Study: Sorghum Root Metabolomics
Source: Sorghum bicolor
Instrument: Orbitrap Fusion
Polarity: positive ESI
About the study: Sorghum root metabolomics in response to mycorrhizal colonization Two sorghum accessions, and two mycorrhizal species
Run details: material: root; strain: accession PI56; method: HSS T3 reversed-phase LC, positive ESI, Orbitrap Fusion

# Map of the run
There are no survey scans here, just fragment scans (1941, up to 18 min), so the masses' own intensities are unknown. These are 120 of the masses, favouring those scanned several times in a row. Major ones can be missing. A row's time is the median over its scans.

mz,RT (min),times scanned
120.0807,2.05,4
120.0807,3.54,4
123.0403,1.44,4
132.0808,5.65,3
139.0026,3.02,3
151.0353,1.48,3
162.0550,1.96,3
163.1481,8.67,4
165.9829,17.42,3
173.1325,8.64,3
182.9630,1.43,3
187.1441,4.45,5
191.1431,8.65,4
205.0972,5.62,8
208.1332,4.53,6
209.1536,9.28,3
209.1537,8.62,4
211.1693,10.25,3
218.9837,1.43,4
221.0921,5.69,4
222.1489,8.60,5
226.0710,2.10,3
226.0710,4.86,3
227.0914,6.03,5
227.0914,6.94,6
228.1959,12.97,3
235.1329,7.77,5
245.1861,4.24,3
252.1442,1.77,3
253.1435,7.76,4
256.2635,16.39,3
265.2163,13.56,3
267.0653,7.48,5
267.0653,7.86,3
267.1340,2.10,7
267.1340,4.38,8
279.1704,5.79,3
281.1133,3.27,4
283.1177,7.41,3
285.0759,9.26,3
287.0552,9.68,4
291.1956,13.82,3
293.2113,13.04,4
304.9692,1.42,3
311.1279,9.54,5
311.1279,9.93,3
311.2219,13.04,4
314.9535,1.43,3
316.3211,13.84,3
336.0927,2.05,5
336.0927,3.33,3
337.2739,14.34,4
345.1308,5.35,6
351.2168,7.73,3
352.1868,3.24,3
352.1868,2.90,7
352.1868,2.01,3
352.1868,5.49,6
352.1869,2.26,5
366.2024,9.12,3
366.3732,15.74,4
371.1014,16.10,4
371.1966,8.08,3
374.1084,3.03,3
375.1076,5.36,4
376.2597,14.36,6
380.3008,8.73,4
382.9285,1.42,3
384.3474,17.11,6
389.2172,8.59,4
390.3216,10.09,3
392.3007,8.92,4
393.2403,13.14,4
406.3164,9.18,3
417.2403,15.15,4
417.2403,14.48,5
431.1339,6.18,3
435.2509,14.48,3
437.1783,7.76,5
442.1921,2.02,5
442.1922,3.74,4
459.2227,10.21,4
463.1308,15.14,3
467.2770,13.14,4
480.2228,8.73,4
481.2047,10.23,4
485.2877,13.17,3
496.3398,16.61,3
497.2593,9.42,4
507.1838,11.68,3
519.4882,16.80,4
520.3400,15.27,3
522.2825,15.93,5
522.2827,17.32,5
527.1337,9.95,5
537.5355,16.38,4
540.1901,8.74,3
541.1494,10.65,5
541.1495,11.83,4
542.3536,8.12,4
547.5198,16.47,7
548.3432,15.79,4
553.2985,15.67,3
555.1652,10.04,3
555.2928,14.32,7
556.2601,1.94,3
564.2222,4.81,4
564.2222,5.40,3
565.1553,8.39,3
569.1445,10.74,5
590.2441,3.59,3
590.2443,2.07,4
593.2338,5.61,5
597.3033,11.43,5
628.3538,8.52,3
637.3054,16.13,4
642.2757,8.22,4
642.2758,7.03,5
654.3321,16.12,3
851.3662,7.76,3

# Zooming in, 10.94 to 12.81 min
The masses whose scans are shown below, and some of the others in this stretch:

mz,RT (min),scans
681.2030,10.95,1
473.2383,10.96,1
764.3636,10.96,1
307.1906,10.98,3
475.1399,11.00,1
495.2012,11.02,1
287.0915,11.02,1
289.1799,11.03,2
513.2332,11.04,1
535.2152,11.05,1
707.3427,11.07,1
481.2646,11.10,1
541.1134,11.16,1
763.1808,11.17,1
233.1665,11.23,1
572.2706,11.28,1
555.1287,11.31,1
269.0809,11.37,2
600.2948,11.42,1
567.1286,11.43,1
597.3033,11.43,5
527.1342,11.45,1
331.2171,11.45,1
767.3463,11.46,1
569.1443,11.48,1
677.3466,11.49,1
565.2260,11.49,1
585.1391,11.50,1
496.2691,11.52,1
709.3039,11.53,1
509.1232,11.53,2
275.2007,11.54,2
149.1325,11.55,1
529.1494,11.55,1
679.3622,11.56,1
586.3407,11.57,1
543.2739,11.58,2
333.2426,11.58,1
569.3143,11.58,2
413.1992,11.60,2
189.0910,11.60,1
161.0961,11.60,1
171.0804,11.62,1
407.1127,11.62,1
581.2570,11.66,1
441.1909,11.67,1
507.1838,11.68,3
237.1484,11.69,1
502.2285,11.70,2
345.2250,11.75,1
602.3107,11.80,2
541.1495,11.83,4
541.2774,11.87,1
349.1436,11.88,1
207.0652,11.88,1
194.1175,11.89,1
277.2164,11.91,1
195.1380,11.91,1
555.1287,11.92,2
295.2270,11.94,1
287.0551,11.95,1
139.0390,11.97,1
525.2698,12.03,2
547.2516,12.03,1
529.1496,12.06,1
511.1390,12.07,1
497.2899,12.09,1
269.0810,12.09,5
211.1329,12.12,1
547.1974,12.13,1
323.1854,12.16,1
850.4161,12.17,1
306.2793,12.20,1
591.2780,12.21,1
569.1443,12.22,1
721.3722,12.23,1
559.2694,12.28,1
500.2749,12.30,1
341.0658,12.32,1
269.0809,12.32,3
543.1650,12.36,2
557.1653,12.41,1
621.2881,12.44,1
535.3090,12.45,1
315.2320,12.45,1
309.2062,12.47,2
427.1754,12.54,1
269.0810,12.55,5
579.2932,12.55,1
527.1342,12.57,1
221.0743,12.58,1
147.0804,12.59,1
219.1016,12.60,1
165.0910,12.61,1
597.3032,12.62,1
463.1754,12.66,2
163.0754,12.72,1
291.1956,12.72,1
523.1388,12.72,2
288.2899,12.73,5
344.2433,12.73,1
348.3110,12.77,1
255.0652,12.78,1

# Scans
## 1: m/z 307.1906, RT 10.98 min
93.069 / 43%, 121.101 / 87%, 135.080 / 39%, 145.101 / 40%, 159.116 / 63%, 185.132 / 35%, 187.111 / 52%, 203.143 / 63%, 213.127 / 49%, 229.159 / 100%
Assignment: Ion formula C18H27O4+; adduct and structure open. Estimated probability 1.00.
Annotated peaks: 93.069 C7H9+; 121.101 C9H13+ (loss of C9H14O4); 135.080 C9H11O+ (loss of C9H16O3); 145.101 C11H13+ (loss of C7H14O4); 159.116 C12H15+ (loss of C6H12O4); 185.132 C14H17+ (loss of C4H10O4); 187.111 C13H15O+ (loss of C5H12O3); 203.143 C14H19O+ (loss of C4H8O3); 213.127 C15H17O+; 229.159 C16H21O+ (loss of C2H6O3)

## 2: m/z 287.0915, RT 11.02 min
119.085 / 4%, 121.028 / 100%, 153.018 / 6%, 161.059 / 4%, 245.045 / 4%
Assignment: Ion formula C16H15O5+; adduct and structure open. Estimated probability 1.00.
Annotated peaks: 121.028 C7H5O2+ (loss of C9H10O3); 153.018 C7H5O4+ (loss of C9H10O)

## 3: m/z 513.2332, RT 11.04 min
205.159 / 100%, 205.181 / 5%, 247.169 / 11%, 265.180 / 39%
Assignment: Best ion formula, uncertain: C25H37O11+. Estimated probability 0.85.
Annotated peaks: 205.159 C14H21O+; 247.169 C16H23O2+; 265.180 C16H25O3+

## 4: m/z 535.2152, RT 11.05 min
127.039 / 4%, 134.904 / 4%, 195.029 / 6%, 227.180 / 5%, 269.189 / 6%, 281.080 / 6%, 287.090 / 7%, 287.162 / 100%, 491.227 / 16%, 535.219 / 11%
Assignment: Best ion formula, uncertain: C25H36NaO11+. This ion alone may not settle the call. Estimated probability 0.83.
Annotated peaks: 127.039 C6H7O3+; 195.029 C9H7O5+; 227.180 C17H23+; 269.189 C19H25O+; 281.080 C17H13O4+; 287.090 C16H15O5+; 287.162 C16H24NaO3+; 535.219 C25H36NaO11+ precursor

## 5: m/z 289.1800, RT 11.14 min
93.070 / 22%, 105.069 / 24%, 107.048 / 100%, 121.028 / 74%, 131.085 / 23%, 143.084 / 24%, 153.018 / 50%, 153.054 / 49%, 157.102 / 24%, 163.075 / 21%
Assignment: Ion formula C18H25O3+; adduct and structure open. Estimated probability 0.98.
Chance of each structure for C18H24O3 [M+H]+: 2-[(13Z)-hexadeca-13,15-dien-2,4-diynoxy]acetic acid, C=CC=CCCCCCCCC#CC#CCOCC(=O)O 0.18; Estriol, CC12CCC3c4ccc(O)cc4CCC3C1CC(O)C2O 0.07; something else 0.75
Annotated peaks: 93.070 C7H9+ (loss of C11H16O3); 105.069 C8H9+ (loss of C10H16O3); 107.048 C7H7O+ (loss of C11H18O2); 121.028 C7H5O2+ (loss of C11H20O); 131.085 C10H11+ (loss of C8H14O3); 153.054 C8H9O3+ (loss of C10H16); 163.075 C10H11O2+ (loss of C8H14O)

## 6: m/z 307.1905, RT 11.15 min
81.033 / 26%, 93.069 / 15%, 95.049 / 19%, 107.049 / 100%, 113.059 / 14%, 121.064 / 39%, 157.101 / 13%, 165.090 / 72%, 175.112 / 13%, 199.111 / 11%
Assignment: Ion formula C18H27O4+; adduct and structure open. Estimated probability 0.98.
Annotated peaks: 81.033 C5H5O+; 93.069 C7H9+; 95.049 C6H7O+; 107.049 C7H7O+; 113.059 C6H9O2+ (loss of C12H18O2); 121.064 C8H9O+ (loss of C10H18O3); 157.101 C12H13+ (loss of C6H14O4); 165.090 C10H13O2+ (loss of C8H14O2); 175.112 C12H15O+ (loss of C6H12O3)

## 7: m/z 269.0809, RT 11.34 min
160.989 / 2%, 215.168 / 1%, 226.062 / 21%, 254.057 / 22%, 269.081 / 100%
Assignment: Ion C16H13O4+, likely [M+H]+ of C16H12O4; structure open. Estimated probability 0.92. Likely class: Flavonoids.
Chance of each structure for C16H12O4 [M+H]+: Tectochrysin, COc1cc(O)c2c(=O)cc(-c3ccccc3)oc2c1 0.11; 5-Hydroxy-4'-methoxyflavone, COc1ccc(-c2cc(=O)c3c(O)cccc3o2)cc1 0.05; Trigraecum, COc1cc2c(=O)cc(-c3ccccc3)oc2cc1O 0.04; something else 0.80
Annotated peaks: 226.062 C14H10O3+•; 254.057 C15H10O4+•; 269.081 C16H13O4+ precursor

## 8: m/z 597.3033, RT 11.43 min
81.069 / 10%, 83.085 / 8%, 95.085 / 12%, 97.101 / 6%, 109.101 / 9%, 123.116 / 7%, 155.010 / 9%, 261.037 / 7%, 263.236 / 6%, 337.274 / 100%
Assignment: Lipid LPI 18:2 (C27H49O12P, [M+H]+); chains and positions are not fixed. Estimated probability 0.92.
Annotated peaks: 81.069 C6H9+; 83.085 C6H11+; 95.085 C7H11+; 97.101 C7H13+; 109.101 C8H13+; 123.116 C9H15+; 155.010 C3H8O5P+; 261.037 C6H14O9P+; 263.236 C18H31O+; 337.274 C21H37O3+

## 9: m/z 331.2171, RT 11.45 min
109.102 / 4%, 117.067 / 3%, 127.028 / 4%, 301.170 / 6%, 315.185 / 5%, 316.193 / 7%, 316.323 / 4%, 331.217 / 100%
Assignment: Ion C23H27N2+, likely [M+H]+ of C23H26N2; structure open. Estimated probability 0.97.
Chance of each structure for C23H26N2 [M+H]+: Leucomalachite green, CN(C)c1ccc(C(c2ccccc2)c2ccc(N(C)C)cc2)cc1 0.47; something else 0.53
Annotated peaks: 109.102 C8H13+; 315.185 C22H23N2+ (loss of CH4); 316.193 C22H24N2+•; 331.217 C23H27N2+ precursor

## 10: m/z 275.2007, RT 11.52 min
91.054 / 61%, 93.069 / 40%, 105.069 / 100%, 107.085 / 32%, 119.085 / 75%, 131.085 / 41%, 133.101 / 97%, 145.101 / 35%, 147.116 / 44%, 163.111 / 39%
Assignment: Ion formula C18H27O2+; adduct and structure open. Estimated probability 1.00. Likely class: Fatty Acyls.
Annotated peaks: 91.054 C7H7+ (loss of C11H20O2); 93.069 C7H9+ (loss of C11H18O2); 105.069 C8H9+ (loss of C10H18O2); 107.085 C8H11+ (loss of C10H16O2); 119.085 C9H11+ (loss of C9H16O2); 131.085 C10H11+ (loss of C8H16O2); 133.101 C10H13+ (loss of C8H14O2); 145.101 C11H13+ (loss of C7H14O2); 147.116 C11H15+ (loss of C7H12O2); 163.111 C11H15O+ (loss of C7H12O)

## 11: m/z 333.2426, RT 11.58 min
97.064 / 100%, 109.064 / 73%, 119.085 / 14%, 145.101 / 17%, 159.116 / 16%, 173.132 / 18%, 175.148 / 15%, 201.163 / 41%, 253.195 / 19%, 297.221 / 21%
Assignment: Level 3: related to the [M+H]+ ion of testosterone acetate, CC(=O)OC1CCC2C3CCC4=CC(=O)CCC4(C)C3CCC12C, with +H2 (+2.0157 Da). 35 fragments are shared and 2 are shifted. That gives C21H32O3 ([M+H]+). Probably two more hydrogens (a reduced form); the site is not known. The formula is firmer than the structure.
Annotated peaks: 97.064 C6H9O+; 109.064 C7H9O+; 119.085 C9H11+; 145.101 C11H13+ (loss of C10H20O3); 159.116 C12H15+ (loss of C9H18O3); 173.132 C13H17+ (loss of C8H16O3); 175.148 C13H19+ (loss of C8H14O3); 201.163 C15H21+ (loss of C6H12O3); 253.195 C19H25+

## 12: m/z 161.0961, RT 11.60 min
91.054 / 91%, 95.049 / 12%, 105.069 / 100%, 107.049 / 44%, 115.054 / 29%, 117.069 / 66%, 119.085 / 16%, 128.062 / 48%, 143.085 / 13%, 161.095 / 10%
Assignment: Ion formula C11H13O+; adduct and structure open. Estimated probability 1.00.
Annotated peaks: 91.054 C7H7+ (loss of C4H6O); 95.049 C6H7O+ (loss of C5H6); 105.069 C8H9+ (loss of C3H4O); 107.049 C7H7O+ (loss of C4H6); 115.054 C9H7+ (loss of C2H6O); 117.069 C9H9+ (loss of C2H4O); 119.085 C9H11+ (loss of C2H2O); 128.062 C10H8+•; 143.085 C11H11+ (loss of H2O); 161.095 C11H13O+ precursor

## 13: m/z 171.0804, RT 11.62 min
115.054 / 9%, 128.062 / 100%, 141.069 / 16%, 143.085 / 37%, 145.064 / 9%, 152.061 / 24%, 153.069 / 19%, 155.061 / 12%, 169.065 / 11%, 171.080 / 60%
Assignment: Ion C12H11O+, likely [M+H]+ of C12H10O; structure open. Estimated probability 0.81.
Annotated peaks: 115.054 C9H7+ (loss of C3H4O); 128.062 C10H8+•; 141.069 C11H9+ (loss of CH2O); 143.085 C11H11+ (loss of CO); 145.064 C10H9O+ (loss of C2H2); 152.061 C12H8+•; 153.069 C12H9+ (loss of H2O); 171.080 C12H11O+ precursor

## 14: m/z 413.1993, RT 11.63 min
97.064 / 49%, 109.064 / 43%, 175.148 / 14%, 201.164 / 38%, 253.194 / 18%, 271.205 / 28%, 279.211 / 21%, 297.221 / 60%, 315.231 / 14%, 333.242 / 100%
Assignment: Ion C21H33O6S+, likely [M+H]+ of C21H32O6S; structure open. Estimated probability 0.99. Likely class: Steroids and steroid derivatives.
Annotated peaks: 97.064 C6H9O+; 109.064 C7H9O+; 175.148 C13H19+; 201.164 C15H21+; 253.194 C19H25+; 271.205 C19H27O+ (loss of C2H6O5S); 315.231 C21H31O2+ (loss of H2O4S); 333.242 C21H33O3+ (loss of SO3)

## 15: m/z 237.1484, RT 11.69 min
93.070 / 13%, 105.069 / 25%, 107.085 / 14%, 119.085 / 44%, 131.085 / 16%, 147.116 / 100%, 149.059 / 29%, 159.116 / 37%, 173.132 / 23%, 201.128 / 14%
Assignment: Ion formula C14H21O3+; adduct and structure open. Estimated probability 1.00.
Annotated peaks: 93.070 C7H9+ (loss of C7H12O3); 105.069 C8H9+ (loss of C6H12O3); 107.085 C8H11+ (loss of C6H10O3); 119.085 C9H11+ (loss of C5H10O3); 131.085 C10H11+ (loss of C4H10O3); 147.116 C11H15+ (loss of C3H6O3); 149.059 C9H9O2+ (loss of C5H12O); 159.116 C12H15+ (loss of C2H6O3); 173.132 C13H17+ (loss of CH2O2 + H2O); 201.128 C14H17O+ (loss of 2 H2O)

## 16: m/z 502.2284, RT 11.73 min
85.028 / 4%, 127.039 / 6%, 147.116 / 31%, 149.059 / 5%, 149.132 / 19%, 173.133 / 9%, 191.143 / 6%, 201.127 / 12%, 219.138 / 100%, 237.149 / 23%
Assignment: Ion C23H36NO11+, likely [M+NH4]+ of C23H32O11; structure open. Estimated probability 0.98.
Annotated peaks: 85.028 C4H5O2+; 127.039 C6H7O3+; 147.116 C11H15+; 149.059 C9H9O2+; 149.132 C11H17+; 173.133 C13H17+; 191.143 C13H19O+; 201.127 C14H17O+; 219.138 C14H19O2+; 237.149 C14H21O3+

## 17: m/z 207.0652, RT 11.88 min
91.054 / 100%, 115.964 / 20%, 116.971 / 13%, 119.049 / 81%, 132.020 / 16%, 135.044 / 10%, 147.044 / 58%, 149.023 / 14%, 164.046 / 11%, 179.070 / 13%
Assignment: Ion formula C11H11O4+; adduct and structure open. Estimated probability 1.00.
Annotated peaks: 91.054 C7H7+ (loss of C4H4O4); 119.049 C8H7O+ (loss of C3H4O3); 135.044 C8H7O2+ (loss of C3H4O2); 147.044 C9H7O2+ (loss of C2H4O2); 149.023 C8H5O3+ (loss of C3H6O); 164.046 C9H8O3+•; 179.070 C10H11O3+ (loss of CO)

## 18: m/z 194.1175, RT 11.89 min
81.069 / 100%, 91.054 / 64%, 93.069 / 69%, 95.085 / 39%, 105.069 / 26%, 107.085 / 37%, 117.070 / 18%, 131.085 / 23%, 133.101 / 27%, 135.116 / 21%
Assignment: Ion formula C11H16NO2+; adduct and structure open. Estimated probability 1.00.
Annotated peaks: 81.069 C6H9+ (loss of C5H7NO2); 91.054 C7H7+ (loss of C4H9NO2); 93.069 C7H9+ (loss of C4H7NO2); 95.085 C7H11+ (loss of C4H5NO2); 105.069 C8H9+ (loss of C3H7NO2); 107.085 C8H11+ (loss of C3H5NO2); 117.070 C9H9+ (loss of C2H7NO2); 131.085 C10H11+ (loss of CH5NO2); 133.101 C10H13+ (loss of CH3NO2); 135.116 C10H15+ (loss of CHNO2)

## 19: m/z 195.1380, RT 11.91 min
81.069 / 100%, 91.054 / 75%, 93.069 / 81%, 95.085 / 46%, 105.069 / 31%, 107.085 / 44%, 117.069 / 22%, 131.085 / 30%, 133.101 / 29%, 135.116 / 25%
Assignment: Ion formula C12H19O2+; adduct and structure open. Estimated probability 1.00.
Annotated peaks: 81.069 C6H9+ (loss of C6H10O2); 91.054 C7H7+ (loss of C5H12O2); 93.069 C7H9+ (loss of C5H10O2); 95.085 C7H11+ (loss of C5H8O2); 105.069 C8H9+ (loss of C4H10O2); 107.085 C8H11+ (loss of C4H8O2); 117.069 C9H9+; 131.085 C10H11+; 133.101 C10H13+ (loss of C2H6O2); 135.116 C10H15+ (loss of C2H4O2)

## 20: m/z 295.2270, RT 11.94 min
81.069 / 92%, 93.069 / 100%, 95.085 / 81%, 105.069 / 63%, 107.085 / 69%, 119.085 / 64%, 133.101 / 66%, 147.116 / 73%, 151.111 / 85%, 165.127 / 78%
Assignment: Ion formula C18H31O3+; adduct and structure open. Estimated probability 1.00.
Annotated peaks: 81.069 C6H9+; 93.069 C7H9+; 95.085 C7H11+; 105.069 C8H9+ (loss of C10H22O3); 107.085 C8H11+ (loss of C10H20O3); 119.085 C9H11+ (loss of C9H20O3); 133.101 C10H13+ (loss of C8H18O3); 147.116 C11H15+ (loss of C7H16O3); 151.111 C10H15O+ (loss of C8H16O2); 165.127 C11H17O+ (loss of C7H14O2)

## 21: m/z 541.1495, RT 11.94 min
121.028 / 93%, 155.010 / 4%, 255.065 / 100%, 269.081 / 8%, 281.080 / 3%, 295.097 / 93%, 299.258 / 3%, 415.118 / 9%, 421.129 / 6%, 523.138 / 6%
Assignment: Ion C23H27ClFN4O8+; neutral C23H26ClFN4O8, RDBE 12; structure open.
Annotated peaks: 421.129 C22H18FN4O4+; 523.138 C23H25ClFN4O7+ (loss of H2O)

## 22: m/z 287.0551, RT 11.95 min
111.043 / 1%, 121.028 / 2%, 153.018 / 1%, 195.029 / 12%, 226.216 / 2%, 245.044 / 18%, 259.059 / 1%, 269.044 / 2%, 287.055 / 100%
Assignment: Ion formula C15H11O6+; adduct and structure open. Estimated probability 1.00. Likely class: Coumarins and derivatives.
Annotated peaks: 121.028 C7H5O2+ (loss of C8H6O4); 153.018 C7H5O4+ (loss of C8H6O2); 195.029 C9H7O5+ (loss of C6H4O); 245.044 C13H9O5+ (loss of C2H2O); 259.059 C14H11O5+ (loss of CO); 269.044 C15H9O5+ (loss of H2O); 287.055 C15H11O6+ precursor

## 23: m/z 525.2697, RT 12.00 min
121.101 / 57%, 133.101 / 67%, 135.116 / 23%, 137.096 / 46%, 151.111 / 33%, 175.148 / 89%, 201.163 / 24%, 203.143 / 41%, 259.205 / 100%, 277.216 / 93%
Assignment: Ion formula C27H41O10+; adduct and structure open. Estimated probability 0.92.
Annotated peaks: 121.101 C9H13+; 133.101 C10H13+; 135.116 C10H15+; 137.096 C9H13O+; 151.111 C10H15O+; 175.148 C13H19+; 201.163 C15H21+; 203.143 C14H19O+; 259.205 C18H27O+; 277.216 C18H29O2+

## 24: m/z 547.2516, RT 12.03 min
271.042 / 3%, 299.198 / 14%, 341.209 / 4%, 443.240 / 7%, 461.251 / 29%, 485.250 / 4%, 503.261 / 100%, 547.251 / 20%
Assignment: Ion C27H40NaO10+, likely [M+Na]+ of C27H40O10; structure open. Estimated probability 0.98.
Annotated peaks: 299.198 C18H28NaO2+; 443.240 C26H35O6+; 461.251 C24H38NaO7+ (loss of C3H2O3); 503.261 C26H40NaO8+ (loss of CO2); 547.251 C27H40NaO10+ precursor

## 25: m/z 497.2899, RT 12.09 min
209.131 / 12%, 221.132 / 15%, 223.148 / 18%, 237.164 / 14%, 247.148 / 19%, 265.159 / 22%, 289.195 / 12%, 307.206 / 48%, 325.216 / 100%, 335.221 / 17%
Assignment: Ion formula C30H41O6+; adduct and structure open. Estimated probability 1.00.
Annotated peaks: 209.131 C16H17+; 221.132 C17H17+; 223.148 C17H19+; 247.148 C19H19+; 289.195 C22H25+; 325.216 C22H29O2+ (loss of C8H12O4); 335.221 C20H31O4+ (loss of C10H10O2)

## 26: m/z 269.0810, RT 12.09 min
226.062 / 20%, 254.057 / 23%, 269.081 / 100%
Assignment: Ion C16H13O4+, likely [M+H]+ of C16H12O4; structure open. Estimated probability 0.91.
Chance of each structure: Tectochrysin, COc1cc(O)c2c(=O)cc(-c3ccccc3)oc2c1 as [M+H]+ 0.27; isosakuranetin, COc1ccc(C2CC(=O)c3c(O)cc(O)cc3O2)cc1 as [M+H-H2O]+ 0.03; something else 0.70
Annotated peaks: 226.062 C14H10O3+•; 254.057 C15H10O4+•; 269.081 C16H13O4+ precursor

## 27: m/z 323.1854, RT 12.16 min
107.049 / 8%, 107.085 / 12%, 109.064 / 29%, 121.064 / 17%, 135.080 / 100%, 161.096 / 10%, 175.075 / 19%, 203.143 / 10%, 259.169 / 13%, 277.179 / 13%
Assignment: Ion C18H27O5+, likely [M+H]+ of C18H26O5; structure open. Estimated probability 0.82.
Annotated peaks: 107.049 C7H7O+; 107.085 C8H11+; 109.064 C7H9O+; 121.064 C8H9O+; 135.080 C9H11O+ (loss of C9H16O4); 161.096 C11H13O+ (loss of C7H14O4); 175.075 C11H11O2+ (loss of C7H16O3); 203.143 C14H19O+ (loss of C4H8O4); 259.169 C17H23O2+ (loss of CH2O2 + H2O); 277.179 C17H25O3+ (loss of CH2O2)

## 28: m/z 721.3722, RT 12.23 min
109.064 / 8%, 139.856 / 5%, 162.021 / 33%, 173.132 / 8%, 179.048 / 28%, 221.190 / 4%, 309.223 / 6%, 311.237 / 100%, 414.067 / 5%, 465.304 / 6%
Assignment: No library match. No confident formula. Low-mass fragments fit 173.132 C13H17+, 109.064 C7H9O+.

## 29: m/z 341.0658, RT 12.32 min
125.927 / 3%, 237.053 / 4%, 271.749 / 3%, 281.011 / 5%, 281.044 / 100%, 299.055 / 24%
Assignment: Ion formula C18H13O7+; adduct and structure open. Estimated probability 0.98.
Annotated peaks: 237.053 C15H9O3+ (loss of C3H4O4); 281.044 C16H9O5+ (loss of C2H4O2)

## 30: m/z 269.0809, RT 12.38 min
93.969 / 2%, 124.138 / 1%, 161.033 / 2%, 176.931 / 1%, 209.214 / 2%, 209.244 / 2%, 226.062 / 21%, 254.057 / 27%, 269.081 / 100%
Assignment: Ion C16H13O4+, likely [M+H]+ of C16H12O4; structure open. Estimated probability 0.97. Likely class: Flavonoids.
Chance of each structure for C16H12O4 [M+H]+: Tectochrysin, COc1cc(O)c2c(=O)cc(-c3ccccc3)oc2c1 0.13; Trigraecum, COc1cc2c(=O)cc(-c3ccccc3)oc2cc1O 0.03; something else 0.84
Annotated peaks: 226.062 C14H10O3+•; 254.057 C15H10O4+•; 269.081 C16H13O4+ precursor

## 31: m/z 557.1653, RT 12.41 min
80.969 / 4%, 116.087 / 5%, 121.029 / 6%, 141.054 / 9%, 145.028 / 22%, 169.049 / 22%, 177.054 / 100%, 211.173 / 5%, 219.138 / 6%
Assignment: Ion formula C28H29O12+; adduct and structure open. Estimated probability 0.91.
Annotated peaks: 121.029 C7H5O2+; 141.054 C7H9O3+; 145.028 C9H5O2+; 169.049 C8H9O4+; 177.054 C10H9O3+; 219.138 C14H19O2+

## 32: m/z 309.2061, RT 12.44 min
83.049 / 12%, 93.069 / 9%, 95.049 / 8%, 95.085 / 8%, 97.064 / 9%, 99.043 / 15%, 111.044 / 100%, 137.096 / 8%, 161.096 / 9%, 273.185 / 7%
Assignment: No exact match. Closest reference: FA 18:3;O2 ([M+H-H2O]+ 293.2111), shifted by +15.9949 (+O). (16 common, 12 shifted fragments) Ion formula C18H29O4+. The formula is firmer than the structure.
Annotated peaks: 83.049 C5H7O+; 93.069 C7H9+; 95.049 C6H7O+; 95.085 C7H11+; 97.064 C6H9O+; 99.043 C5H7O2+; 111.044 C6H7O2+ (loss of C12H22O2); 137.096 C9H13O+ (loss of C9H16O3); 161.096 C11H13O+ (loss of C7H16O3)

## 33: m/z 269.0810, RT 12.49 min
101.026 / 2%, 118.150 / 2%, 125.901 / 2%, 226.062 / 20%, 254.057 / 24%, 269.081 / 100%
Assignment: Ion C16H13O4+, likely [M+H]+ of C16H12O4; structure open. Estimated probability 0.92. Likely class: Flavonoids.
Chance of each structure for C16H12O4 [M+H]+: Tectochrysin, COc1cc(O)c2c(=O)cc(-c3ccccc3)oc2c1 0.15; Trigraecum, COc1cc2c(=O)cc(-c3ccccc3)oc2cc1O 0.04; something else 0.81
Annotated peaks: 226.062 C14H10O3+•; 254.057 C15H10O4+•; 269.081 C16H13O4+ precursor

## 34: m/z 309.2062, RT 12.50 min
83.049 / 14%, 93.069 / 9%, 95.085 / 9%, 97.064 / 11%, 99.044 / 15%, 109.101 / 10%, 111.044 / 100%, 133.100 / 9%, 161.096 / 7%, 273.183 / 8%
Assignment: Ion formula C18H29O4+; adduct and structure open. Estimated probability 0.99.
Annotated peaks: 83.049 C5H7O+; 93.069 C7H9+; 95.085 C7H11+; 97.064 C6H9O+; 99.044 C5H7O2+; 109.101 C8H13+; 111.044 C6H7O2+ (loss of C12H22O2); 133.100 C10H13+ (loss of C8H16O4); 161.096 C11H13O+ (loss of C7H16O3); 273.183 C18H25O2+ (loss of 2 H2O)

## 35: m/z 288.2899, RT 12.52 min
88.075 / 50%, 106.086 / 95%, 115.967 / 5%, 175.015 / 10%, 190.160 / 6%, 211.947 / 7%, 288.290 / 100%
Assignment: Ion formula C17H38NO2+; adduct and structure open. Estimated probability 1.00.
Annotated peaks: 88.075 C4H10NO+; 106.086 C4H12NO2+ (loss of C13H26); 288.290 C17H38NO2+ precursor

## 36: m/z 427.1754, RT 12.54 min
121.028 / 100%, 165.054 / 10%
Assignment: Best ion formula, uncertain: C24H27O7+. Estimated probability 0.59.
Annotated peaks: 121.028 C7H5O2+; 165.054 C9H9O3+

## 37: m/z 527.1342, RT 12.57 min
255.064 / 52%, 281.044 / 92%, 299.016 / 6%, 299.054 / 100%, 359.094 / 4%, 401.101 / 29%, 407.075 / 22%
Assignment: Ion C30H23O9+, likely [M+H]+ of C30H22O9; structure open. Estimated probability 0.91. Likely class: 2-arylbenzofuran flavonoids.
Chance of each structure for C30H22O9 [M+H]+: Daphnodorin A, O=C(c1c(O)cc(O)cc1O)c1c(-c2ccc(O)cc2)oc2cc(O)c3c(c12)OC(c1ccc(O)cc1)CC3 0.48; something else 0.52
Annotated peaks: 255.064 C15H11O4+; 281.044 C16H9O5+; 299.054 C16H11O6+; 401.101 C24H17O6+ (loss of C6H6O3); 407.075 C22H15O8+ (loss of C8H8O)

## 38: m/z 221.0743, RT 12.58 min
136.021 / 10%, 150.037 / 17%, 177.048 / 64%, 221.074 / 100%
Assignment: [M+H]+ of C11H12N2OS; best candidate, uncertain: 2-(4-Morpholinyl)benzothiazole, c1ccc2sc(N3CCOCC3)nc2c1. Estimated probability 0.53. Likely class: Benzothiazoles.
Chance of each structure for C11H12N2OS [M+H]+: 2-(4-Morpholinyl)benzothiazole, c1ccc2sc(N3CCOCC3)nc2c1 0.53; something else 0.47
Annotated peaks: 136.021 C7H6NS+ (loss of C4H7NO); 150.037 C8H8NS+ (loss of C3H5NO); 177.048 C9H9N2S+ (loss of C2H4O); 221.074 C11H13N2OS+ precursor

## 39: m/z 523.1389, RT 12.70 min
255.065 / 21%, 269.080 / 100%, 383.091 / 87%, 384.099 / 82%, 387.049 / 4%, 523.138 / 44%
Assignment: Best ion formula, uncertain: C31H23O8+. Estimated probability 0.62.
Annotated peaks: 255.065 C15H11O4+; 269.080 C16H13O4+; 383.091 C24H15O5+ (loss of C7H8O3); 384.099 C24H16O5+•; 523.138 C31H23O8+ precursor

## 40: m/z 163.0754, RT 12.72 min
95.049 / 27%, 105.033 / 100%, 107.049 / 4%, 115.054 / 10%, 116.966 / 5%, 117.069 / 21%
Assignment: Ion formula C10H11O2+; adduct and structure open. Estimated probability 1.00.
Annotated peaks: 95.049 C6H7O+ (loss of C4H4O); 105.033 C7H5O+ (loss of C3H6O); 115.054 C9H7+ (loss of CH4O2); 117.069 C9H9+ (loss of CH2O2)

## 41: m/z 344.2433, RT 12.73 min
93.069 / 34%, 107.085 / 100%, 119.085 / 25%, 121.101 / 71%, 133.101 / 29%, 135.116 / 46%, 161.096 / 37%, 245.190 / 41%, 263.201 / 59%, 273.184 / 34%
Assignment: Ion C18H34NO5+, likely [M+NH4]+ of C18H30O5; structure open. Estimated probability 0.97.
Annotated peaks: 93.069 C7H9+; 107.085 C8H11+; 119.085 C9H11+; 121.101 C9H13+; 133.101 C10H13+; 135.116 C10H15+; 161.096 C11H13O+; 245.190 C17H25O+; 263.201 C17H27O2+; 273.184 C18H25O2+

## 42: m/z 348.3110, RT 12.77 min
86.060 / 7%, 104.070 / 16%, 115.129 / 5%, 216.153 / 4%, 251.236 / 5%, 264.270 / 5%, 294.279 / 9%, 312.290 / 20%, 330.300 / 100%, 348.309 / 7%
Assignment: Ion C19H42NO4+, likely [M+H]+ of C19H41NO4; structure open. Estimated probability 0.98.
Annotated peaks: 86.060 C4H8NO+; 104.070 C4H10NO2+; 251.236 C17H31O+; 330.300 C19H40NO3+ (loss of H2O); 348.309 C19H42NO4+ precursor

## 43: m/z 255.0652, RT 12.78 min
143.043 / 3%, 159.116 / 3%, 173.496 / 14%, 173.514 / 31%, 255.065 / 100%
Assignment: Best ion formula, uncertain: C15H11O4+. A better scan would help confirm this.

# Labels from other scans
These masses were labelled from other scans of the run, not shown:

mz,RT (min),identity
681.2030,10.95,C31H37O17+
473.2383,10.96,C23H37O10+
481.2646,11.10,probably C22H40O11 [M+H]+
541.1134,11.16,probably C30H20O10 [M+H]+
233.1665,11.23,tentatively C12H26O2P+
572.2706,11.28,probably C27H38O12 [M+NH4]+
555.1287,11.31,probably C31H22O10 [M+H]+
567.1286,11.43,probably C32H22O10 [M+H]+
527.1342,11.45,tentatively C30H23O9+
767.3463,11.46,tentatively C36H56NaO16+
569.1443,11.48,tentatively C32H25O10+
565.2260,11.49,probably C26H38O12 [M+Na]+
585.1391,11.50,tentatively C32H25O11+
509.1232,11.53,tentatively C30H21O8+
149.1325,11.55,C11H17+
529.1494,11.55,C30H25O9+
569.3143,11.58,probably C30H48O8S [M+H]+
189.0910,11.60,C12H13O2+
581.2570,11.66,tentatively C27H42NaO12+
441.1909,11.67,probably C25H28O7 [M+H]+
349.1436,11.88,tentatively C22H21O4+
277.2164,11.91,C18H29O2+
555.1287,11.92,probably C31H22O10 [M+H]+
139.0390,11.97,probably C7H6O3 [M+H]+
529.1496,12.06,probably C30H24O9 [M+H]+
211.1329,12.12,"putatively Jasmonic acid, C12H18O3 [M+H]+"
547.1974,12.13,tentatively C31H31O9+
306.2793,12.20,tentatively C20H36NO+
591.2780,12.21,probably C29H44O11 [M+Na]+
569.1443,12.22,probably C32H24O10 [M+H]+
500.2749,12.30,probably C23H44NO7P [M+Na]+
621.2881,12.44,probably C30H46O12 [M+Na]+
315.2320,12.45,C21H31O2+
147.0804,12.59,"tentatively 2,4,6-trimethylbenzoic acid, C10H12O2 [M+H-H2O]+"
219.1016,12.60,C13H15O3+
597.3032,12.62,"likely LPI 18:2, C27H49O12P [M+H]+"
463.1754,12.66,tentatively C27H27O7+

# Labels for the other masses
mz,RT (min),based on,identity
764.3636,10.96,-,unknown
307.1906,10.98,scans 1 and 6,C18H27O4+
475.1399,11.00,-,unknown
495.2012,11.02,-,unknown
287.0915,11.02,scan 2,C16H15O5+
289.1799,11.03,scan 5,C18H25O3+
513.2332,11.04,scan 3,tentatively C25H37O11+
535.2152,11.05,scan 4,tentatively C25H36NaO11+
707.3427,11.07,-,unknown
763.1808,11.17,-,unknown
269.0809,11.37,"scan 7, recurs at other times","probably C16H12O4 [M+H]+ (perhaps background, or a peak's tail)"
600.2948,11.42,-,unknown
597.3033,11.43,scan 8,"LPI 18:2, C27H49O12P [M+H]+"
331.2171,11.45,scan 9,probably C23H26N2 [M+H]+
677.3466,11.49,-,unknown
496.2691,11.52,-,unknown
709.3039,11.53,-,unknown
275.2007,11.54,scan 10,C18H27O2+
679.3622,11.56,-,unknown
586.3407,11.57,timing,probably [M+NH4]+ of the molecule that gives 569.3143 (C30H48O8S)
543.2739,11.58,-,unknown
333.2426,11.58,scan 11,probably C21H32O3 [M+H]+
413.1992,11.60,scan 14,probably C21H32O6S [M+H]+
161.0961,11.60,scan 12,C11H13O+
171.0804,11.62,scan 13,probably C12H10O [M+H]+
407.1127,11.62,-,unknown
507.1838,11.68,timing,probably [M+Na]+ of the molecule that gives 502.2285 (C23H32O11)
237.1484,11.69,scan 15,C14H21O3+
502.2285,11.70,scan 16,probably C23H32O11 [M+NH4]+
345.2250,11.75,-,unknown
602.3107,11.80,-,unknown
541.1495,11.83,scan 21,C23H27ClFN4O8+
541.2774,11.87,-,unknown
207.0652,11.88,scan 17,C11H11O4+
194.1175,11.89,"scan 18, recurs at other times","C11H16NO2+ (perhaps background, or a peak's tail)"
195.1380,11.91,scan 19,C12H19O2+
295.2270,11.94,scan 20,C18H31O3+
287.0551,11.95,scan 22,C15H11O6+
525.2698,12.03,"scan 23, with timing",probably [M+H]+ of the molecule that gives 547.2516 (C27H40O10)
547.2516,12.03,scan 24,probably C27H40O10 [M+Na]+
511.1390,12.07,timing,probably [M+H-H2O]+ of the molecule that gives 529.1496 (C30H24O9)
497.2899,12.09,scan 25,C30H41O6+
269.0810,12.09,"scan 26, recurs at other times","probably C16H12O4 [M+H]+ (perhaps background, or a peak's tail)"
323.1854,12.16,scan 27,probably C18H26O5 [M+H]+
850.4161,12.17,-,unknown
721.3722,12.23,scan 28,unknown
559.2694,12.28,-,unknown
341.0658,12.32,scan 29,C18H13O7+
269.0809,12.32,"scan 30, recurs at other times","probably C16H12O4 [M+H]+ (perhaps background, or a peak's tail)"
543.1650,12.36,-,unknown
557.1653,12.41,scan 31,C28H29O12+
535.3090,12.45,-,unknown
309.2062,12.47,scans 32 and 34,C18H29O4+
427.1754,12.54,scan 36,tentatively C24H27O7+
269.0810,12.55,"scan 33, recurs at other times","probably C16H12O4 [M+H]+ (perhaps background, or a peak's tail)"
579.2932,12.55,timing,probably [M+H-H2O]+ of the molecule that gives 597.3032 (likely LPI 18:2)
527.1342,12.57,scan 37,probably C30H22O9 [M+H]+
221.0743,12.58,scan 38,"tentatively 2-(4-Morpholinyl)benzothiazole, C11H12N2OS [M+H]+, usually a lab contaminant"
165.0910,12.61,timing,"probably [M+H]+ of the molecule that gives 147.0804 (tentatively 2,4,6-trimethylbenzoic acid)"
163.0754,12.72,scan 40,C10H11O2+
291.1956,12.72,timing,probably [M+H-2H2O]+ of the molecule that gives 344.2433 (C18H30O5)
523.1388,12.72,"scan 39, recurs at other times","tentatively C31H23O8+ (perhaps background, or a peak's tail)"
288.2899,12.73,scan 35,C17H38NO2+
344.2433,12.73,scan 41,probably C18H30O5 [M+NH4]+
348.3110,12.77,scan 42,probably C19H41NO4 [M+H]+
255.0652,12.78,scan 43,tentatively C15H11O4+

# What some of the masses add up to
- At 11.58 min, 2 masses probably come from one molecule, C30H48O8S: 569.3143 [M+H]+ and 586.3407 [M+NH4]+.
- At 11.70 min, 2 masses probably come from one molecule, C23H32O11: 502.2285 [M+NH4]+ and 507.1838 [M+Na]+.
- At 12.03 min, 2 masses probably come from one molecule, C27H40O10: 547.2516 [M+Na]+ and 525.2698 [M+H]+.
- At 12.06 min, 2 masses probably come from one molecule, C30H24O9: 529.1496 [M+H]+ and 511.1390 [M+H-H2O]+.
- At 12.59 min, 2 masses probably come from one molecule, tentatively 2,4,6-trimethylbenzoic acid (C10H12O2): 147.0804 [M+H-H2O]+ and 165.0910 [M+H]+.
- At 12.62 min, 2 masses probably come from one molecule, likely LPI 18:2 (C27H49O12P): 597.3032 [M+H]+ and 579.2932 [M+H-H2O]+.
- At 12.73 min, 2 masses probably come from one molecule, C18H30O5: 344.2433 [M+NH4]+ and 291.1956 [M+H-2H2O]+.